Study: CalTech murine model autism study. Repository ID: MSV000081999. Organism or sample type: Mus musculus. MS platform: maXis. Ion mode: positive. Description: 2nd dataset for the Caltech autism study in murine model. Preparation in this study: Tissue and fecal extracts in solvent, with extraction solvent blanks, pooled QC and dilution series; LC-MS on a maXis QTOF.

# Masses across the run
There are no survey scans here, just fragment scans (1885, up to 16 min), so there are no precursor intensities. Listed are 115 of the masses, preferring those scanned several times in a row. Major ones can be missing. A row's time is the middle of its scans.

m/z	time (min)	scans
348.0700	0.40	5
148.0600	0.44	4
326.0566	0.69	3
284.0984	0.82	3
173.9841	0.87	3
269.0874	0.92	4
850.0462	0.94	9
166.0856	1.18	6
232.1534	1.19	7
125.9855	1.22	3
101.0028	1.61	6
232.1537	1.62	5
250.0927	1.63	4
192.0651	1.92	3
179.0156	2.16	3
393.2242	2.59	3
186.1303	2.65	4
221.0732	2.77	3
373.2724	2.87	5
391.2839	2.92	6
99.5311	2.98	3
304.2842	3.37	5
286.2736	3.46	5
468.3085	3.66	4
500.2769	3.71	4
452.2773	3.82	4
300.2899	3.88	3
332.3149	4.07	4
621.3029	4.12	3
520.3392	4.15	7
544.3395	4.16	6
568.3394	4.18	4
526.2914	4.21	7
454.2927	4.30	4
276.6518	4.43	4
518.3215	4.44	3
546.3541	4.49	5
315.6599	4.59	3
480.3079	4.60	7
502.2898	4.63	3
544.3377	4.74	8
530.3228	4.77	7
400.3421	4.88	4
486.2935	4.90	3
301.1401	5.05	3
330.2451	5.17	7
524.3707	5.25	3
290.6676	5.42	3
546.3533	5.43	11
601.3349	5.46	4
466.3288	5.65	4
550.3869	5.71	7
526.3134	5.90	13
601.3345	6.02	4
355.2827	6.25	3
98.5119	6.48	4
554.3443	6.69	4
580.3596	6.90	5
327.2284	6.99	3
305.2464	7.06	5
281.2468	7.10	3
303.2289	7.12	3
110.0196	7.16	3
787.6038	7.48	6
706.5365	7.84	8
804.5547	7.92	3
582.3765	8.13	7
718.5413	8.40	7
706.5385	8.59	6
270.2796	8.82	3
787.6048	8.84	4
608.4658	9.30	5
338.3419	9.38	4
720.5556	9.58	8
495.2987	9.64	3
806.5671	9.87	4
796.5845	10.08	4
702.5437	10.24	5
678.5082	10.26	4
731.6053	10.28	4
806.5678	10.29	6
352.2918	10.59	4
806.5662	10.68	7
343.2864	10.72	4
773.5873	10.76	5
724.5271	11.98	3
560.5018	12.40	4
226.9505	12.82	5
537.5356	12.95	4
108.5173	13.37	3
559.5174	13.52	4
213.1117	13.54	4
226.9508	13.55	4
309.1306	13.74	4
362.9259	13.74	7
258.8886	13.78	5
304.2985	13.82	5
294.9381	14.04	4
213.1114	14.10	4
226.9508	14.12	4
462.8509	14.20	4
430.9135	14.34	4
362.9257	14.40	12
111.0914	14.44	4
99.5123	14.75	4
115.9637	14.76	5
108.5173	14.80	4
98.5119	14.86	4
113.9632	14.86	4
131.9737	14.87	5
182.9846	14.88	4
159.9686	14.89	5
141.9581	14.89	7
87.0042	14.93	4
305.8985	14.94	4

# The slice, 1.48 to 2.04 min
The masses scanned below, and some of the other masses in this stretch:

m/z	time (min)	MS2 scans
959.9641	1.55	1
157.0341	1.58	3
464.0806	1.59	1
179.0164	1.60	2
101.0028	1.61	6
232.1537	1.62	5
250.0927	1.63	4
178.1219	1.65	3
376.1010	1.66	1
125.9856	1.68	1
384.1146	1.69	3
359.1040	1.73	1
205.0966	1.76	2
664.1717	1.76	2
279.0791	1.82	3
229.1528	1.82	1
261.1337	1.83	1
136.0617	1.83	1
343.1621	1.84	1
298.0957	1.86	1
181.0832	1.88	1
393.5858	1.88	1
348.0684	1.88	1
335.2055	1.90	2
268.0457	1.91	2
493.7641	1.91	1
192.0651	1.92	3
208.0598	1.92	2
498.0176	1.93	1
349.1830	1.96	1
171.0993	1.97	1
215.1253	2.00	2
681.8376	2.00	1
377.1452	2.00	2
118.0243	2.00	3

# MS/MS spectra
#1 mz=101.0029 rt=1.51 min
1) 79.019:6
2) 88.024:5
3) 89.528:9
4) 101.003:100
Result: Tentative composition C2H6NaOS+. May be an in-source fragment.

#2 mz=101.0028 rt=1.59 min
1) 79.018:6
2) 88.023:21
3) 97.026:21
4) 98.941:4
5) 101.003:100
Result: Tentative composition C2H6NaOS+. May be an in-source fragment.

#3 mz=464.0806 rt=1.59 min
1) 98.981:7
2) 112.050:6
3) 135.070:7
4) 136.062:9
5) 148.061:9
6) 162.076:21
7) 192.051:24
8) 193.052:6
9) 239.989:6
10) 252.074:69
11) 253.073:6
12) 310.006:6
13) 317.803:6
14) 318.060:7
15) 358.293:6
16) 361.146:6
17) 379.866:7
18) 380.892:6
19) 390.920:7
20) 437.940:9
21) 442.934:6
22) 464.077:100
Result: Assigned product ions: 252.074 C7H15N3O5P+, 192.051 C7H6N5O2+. [M+H]+ of C14H18N5O11P; best candidate, uncertain: N(6)-(1,2-dicarboxyethyl)-AMP, O=C(O)CC(Nc1ncnc2c1ncn2C1OC(COP(=O)(O)O)C(O)C1O)C(=O)O. Confidence 0.60. Class: Purine nucleotides.
Candidates for C14H18N5O11P [M+H]+, with the chance of each: N(6)-(1,2-dicarboxyethyl)-AMP, O=C(O)CC(Nc1ncnc2c1ncn2C1OC(COP(=O)(O)O)C(O)C1O)C(=O)O 60%; something else 40%

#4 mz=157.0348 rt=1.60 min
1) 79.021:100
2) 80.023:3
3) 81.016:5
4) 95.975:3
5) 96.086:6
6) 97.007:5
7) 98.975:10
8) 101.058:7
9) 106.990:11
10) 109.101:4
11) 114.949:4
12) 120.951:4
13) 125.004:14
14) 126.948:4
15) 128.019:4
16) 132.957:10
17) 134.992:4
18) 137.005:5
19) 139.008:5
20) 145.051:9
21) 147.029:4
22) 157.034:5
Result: Composition C4H13O2S2+; not identified further. This scan alone may not settle the call. Confidence 0.94.

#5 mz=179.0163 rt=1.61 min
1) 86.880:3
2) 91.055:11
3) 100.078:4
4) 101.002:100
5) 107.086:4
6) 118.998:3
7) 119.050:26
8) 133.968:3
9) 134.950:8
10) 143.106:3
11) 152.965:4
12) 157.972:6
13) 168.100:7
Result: Tentative composition C4H12NaO2S2+. This scan alone may not settle the call. Confidence 0.72.

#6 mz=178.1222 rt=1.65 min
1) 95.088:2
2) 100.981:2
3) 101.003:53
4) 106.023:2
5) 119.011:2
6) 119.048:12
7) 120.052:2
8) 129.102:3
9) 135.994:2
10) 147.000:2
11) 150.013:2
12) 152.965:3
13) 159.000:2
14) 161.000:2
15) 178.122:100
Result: Mass differences fit C3H9N to 119.048. Tentative composition C11H16NO+. This scan alone may not settle the call.

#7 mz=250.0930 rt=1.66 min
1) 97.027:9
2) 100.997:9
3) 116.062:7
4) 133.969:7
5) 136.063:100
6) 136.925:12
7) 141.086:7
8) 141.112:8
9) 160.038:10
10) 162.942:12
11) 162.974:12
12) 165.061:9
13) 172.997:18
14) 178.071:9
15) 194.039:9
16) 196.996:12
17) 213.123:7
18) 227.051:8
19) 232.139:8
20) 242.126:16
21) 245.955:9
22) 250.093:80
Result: Ion C10H12N5O3+, likely [M+H]+ of C10H11N5O3; structure open. This scan alone may not settle the call. Confidence 0.87.
Candidates for C10H11N5O3 [M+H]+, with the chance of each: Nc1ncnc2c1ncn2C1OC(CO)C2OC21 4%; Nc1ncnc2c1ncn2C1OC(CO)C1C=O 3%; 2-(6-aminopurin-9-yl)-5-methylideneoxolane-3,4-diol, C=C1OC(n2cnc3c(N)ncnc32)C(O)C1O 3%; something else 90%

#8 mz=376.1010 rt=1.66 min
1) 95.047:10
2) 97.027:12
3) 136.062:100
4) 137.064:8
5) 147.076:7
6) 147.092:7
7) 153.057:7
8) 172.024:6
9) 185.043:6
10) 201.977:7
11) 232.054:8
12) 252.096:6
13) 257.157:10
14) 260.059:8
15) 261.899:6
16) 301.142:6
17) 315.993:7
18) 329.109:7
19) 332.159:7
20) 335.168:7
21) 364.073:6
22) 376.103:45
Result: Fragment formulas: 147.076 C5H11N2O3+, 136.062 C5H6N5+. Ion C12H19N5O7P+, likely [M+H]+ of C12H18N5O7P; structure open. Confidence 0.75.
Candidates for C12H18N5O7P [M+H]+, with the chance of each: CCOP(=O)(O)OCC1OC(n2cnc3c(N)ncnc32)C(O)C1O 37%; COP(=O)(OC)OCC1OC(n2cnc3c(N)ncnc32)C(O)C1O 5%; CCOC1C(O)C(COP(=O)(O)O)OC1n1cnc2c(N)ncnc21 4%; COC1C(COP(=O)(O)OC)OC(n2cnc3c(N)ncnc32)C1O 3%; something else 51%

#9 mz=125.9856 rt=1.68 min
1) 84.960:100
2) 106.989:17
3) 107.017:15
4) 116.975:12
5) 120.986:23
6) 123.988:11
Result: Likely inorganic or metal-containing ion. This scan alone may not settle the call. Confidence 0.73.

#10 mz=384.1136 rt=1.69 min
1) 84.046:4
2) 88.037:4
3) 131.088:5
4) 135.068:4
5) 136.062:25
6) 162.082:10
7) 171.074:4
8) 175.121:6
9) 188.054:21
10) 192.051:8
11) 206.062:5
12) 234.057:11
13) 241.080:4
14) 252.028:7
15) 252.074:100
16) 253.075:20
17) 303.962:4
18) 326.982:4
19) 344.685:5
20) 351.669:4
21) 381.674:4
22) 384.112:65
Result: [M+H]+ of C14H17N5O8; best candidate, uncertain: S-N6-succinyladenosine, O=C(O)CC(Nc1ncnc2c1ncn2C1OC(CO)C(O)C1O)C(=O)O. Confidence 0.60.
Candidates for C14H17N5O8 [M+H]+, with the chance of each: S-N6-succinyladenosine, O=C(O)CC(Nc1ncnc2c1ncn2C1OC(CO)C(O)C1O)C(=O)O 60%; something else 40%

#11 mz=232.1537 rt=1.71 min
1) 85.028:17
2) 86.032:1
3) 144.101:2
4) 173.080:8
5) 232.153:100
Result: Fragment formulas: 173.080 C8H13O4+, 85.028 C4H5O2+. Composition C11H22NO4+; not identified further. Confidence 1.00. Class: Fatty Acyls.

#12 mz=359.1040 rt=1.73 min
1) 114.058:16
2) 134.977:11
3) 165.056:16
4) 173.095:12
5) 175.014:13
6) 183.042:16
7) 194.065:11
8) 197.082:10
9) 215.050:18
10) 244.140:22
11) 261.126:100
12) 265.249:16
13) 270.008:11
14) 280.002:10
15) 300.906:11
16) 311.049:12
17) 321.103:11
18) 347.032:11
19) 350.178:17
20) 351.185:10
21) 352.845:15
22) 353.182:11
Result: Mass differences fit H3PO4 to 261.126. Ion C11H24N2O7PS+, likely [M+H]+ of C11H23N2O7PS; structure open. This scan alone may not settle the call. Confidence 0.78.
Candidates for C11H23N2O7PS [M+H]+, with the chance of each: Phosphopantetheine, CC(C)(COP(=O)(O)O)C(O)C(=O)NCCC(=O)NCCS 34%; something else 66%

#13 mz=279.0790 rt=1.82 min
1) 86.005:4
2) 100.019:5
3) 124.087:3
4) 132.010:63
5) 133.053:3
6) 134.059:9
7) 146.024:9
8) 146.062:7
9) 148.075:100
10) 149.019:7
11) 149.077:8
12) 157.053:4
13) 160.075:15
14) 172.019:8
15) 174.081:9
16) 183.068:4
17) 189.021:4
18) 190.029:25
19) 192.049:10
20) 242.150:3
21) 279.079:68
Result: [M+H]+ of C13H14N2O3S; best candidate, uncertain: O=C(O)C1CSC(Cc2c[nH]c3ccc(O)cc23)N1. This scan alone may not settle the call. Confidence 0.65.
Candidates for C13H14N2O3S [M+H]+, with the chance of each: O=C(O)C1CSC(Cc2c[nH]c3ccc(O)cc23)N1 65%; something else 35%

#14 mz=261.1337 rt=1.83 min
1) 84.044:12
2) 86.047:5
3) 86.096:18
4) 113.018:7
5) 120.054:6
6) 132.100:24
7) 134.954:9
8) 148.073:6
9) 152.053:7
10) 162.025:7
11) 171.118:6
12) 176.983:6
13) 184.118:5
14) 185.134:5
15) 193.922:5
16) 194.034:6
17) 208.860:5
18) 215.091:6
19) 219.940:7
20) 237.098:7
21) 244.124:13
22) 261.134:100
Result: Mass differences fit C2H6O to 215.091. By mass alone: 86.096 C5H12N+, 84.044 C4H6NO+. Often a marker: 86.096 (leucine or isoleucine immonium), 84.044 (glutamate or glutamine fragment); isomers are possible. No confident formula. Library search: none.

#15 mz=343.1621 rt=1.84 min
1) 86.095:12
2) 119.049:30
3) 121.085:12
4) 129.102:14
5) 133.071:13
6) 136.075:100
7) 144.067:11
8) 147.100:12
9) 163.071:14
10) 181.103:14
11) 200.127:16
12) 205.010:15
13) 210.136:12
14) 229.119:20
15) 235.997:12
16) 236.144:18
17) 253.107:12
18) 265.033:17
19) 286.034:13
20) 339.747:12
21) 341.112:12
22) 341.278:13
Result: Assigned ions: 136.075 C8H10NO+, 119.049 C8H7O+. Tentative composition C17H24N2NaO4+. Confidence 0.50.

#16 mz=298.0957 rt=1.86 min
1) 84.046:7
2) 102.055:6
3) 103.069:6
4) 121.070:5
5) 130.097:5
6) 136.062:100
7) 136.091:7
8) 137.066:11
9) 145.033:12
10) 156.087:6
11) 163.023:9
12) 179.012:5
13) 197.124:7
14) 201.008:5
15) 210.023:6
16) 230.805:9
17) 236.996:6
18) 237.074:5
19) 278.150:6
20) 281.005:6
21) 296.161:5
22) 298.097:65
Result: Assigned product ions: 201.008 C5H5N4O3S+, 156.087 C5H10N5O+, 130.097 C5H12N3O+, 102.055 C4H8NO2+. Tentatively 5'-methylthioadenosine, CSCC1OC(n2cnc3c(N)ncnc32)C(O)C1O or a related isomer (C11H15N5O3S, [M+H]+). Confidence 0.56. Class: 5'-deoxyribonucleosides.
Candidates for C11H15N5O3S [M+H]+, with the chance of each: 5'-methylthioadenosine, CSCC1OC(n2cnc3c(N)ncnc32)C(O)C1O 26%; something else 74%

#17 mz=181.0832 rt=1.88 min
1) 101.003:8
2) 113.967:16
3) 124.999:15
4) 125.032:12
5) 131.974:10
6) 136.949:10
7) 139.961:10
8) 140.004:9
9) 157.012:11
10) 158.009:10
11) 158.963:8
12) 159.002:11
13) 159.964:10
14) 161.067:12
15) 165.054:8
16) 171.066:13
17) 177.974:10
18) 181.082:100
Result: Tentative composition C8H14NaO3+. Another ion of the same compound would help confirm this.

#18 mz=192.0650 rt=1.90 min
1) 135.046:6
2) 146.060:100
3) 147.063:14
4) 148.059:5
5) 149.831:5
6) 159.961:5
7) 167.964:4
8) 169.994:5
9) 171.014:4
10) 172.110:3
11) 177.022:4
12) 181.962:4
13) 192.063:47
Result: Ion C10H10NO3+, likely [M+H]+ of C10H9NO3; structure open. Confidence 0.90.
Candidates for C10H9NO3 [M+H]+, with the chance of each: 5-hydroxyindole-3-acetic acid, O=C(O)Cc1c[nH]c2ccc(O)cc12 29%; (2-oxo-2,3-dihydro-1H-indol-3-yl)acetic acid, O=C(O)CC1C(O)=Nc2ccccc21 7%; CC(C(=O)O)c1ccccc1N=C=O (in silico) 3%; something else 61%

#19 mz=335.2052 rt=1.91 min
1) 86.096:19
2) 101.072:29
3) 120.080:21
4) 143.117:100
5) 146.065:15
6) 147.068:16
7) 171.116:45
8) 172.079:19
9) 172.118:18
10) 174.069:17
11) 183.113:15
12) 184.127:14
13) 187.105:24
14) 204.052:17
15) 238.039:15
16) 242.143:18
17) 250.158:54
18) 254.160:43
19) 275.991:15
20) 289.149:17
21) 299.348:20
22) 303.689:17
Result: By mass alone: 171.116 C13H15+, 120.080 C8H10N+, 86.096 C5H12N+. Often a marker: 120.080 (phenylalanine immonium), 86.096 (leucine or isoleucine immonium); isomers are possible. No confident formula. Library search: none.

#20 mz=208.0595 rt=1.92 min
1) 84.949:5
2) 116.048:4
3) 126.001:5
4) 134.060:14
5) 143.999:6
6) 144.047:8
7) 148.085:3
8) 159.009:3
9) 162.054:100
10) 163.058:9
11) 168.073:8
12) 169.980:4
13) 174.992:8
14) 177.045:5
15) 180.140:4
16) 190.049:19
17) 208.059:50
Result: Mass differences fit H2O to 190.049, CH2O2 to 162.054, C2H2O3 to 134.060. Ion C10H10NO4+, likely [M+H]+ of C10H9NO4; structure open. This scan alone may not settle the call. Confidence 0.85.

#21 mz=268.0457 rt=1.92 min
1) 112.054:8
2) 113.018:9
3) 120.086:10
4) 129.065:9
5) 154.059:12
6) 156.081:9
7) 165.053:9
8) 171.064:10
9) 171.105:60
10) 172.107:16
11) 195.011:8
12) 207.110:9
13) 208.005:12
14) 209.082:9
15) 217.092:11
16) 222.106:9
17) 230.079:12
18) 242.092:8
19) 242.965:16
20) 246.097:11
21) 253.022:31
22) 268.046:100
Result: By mass alone: 129.065 C5H9N2O2+. No confident formula. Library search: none.

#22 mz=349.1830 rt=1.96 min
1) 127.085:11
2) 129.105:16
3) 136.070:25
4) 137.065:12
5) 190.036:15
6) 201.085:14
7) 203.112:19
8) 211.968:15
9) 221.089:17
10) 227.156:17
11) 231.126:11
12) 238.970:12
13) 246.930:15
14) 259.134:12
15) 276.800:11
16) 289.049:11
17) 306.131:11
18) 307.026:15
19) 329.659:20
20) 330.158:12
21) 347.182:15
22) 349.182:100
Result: Tentative composition C14H30NaO8+. Another ion of the same compound would help confirm this. Much of the strong signal is not assigned to this ion.

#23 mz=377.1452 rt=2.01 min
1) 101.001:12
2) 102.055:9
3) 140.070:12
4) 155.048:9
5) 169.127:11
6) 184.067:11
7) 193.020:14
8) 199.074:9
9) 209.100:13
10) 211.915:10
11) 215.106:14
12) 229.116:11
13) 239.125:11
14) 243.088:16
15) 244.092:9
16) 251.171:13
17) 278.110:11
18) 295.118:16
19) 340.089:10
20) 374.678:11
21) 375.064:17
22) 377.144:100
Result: Peaks explained: 243.088 C12H11N4O2+, 229.116 C10H17N2O4+, 215.106 C14H15O2+, 140.070 C7H10NO2+. Tentative composition C17H21N4O6+.

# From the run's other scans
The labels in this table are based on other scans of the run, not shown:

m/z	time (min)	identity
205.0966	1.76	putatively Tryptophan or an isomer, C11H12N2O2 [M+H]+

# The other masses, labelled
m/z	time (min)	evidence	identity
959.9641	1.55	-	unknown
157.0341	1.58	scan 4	probably C4H13O2S2+
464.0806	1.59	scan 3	tentatively N(6)-(1,2-dicarboxyethyl)-AMP, C14H18N5O11P [M+H]+
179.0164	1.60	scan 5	tentatively C4H12NaO2S2+
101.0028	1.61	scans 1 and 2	tentatively C2H6NaOS+
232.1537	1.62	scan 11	C11H22NO4+
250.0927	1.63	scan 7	probably C10H11N5O3 [M+H]+
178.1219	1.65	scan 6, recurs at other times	tentatively C11H16NO+ (perhaps background, or a peak's tail)
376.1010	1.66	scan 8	probably C12H18N5O7P [M+H]+
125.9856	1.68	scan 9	probably an inorganic or metal-containing ion
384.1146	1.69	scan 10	tentatively S-N6-succinyladenosine, C14H17N5O8 [M+H]+
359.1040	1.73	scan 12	probably C11H23N2O7PS [M+H]+
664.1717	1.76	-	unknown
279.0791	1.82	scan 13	tentatively O=C(O)C1CSC(Cc2c[nH]c3ccc(O)cc23)N1, C13H14N2O3S [M+H]+
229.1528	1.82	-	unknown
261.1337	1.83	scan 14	unknown
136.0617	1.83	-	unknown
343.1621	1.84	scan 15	tentatively C17H24N2NaO4+
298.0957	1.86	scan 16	tentatively 5'-methylthioadenosine or an isomer, C11H15N5O3S [M+H]+
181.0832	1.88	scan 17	tentatively C8H14NaO3+
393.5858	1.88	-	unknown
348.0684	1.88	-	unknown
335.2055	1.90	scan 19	unknown
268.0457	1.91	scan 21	unknown
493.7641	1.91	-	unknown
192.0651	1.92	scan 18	probably C10H9NO3 [M+H]+
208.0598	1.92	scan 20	probably C10H9NO4 [M+H]+
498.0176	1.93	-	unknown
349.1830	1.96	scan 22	tentatively C14H30NaO8+ (the spectrum may be mixed)
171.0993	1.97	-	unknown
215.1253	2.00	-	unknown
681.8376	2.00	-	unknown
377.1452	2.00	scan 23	tentatively C17H21N4O6+
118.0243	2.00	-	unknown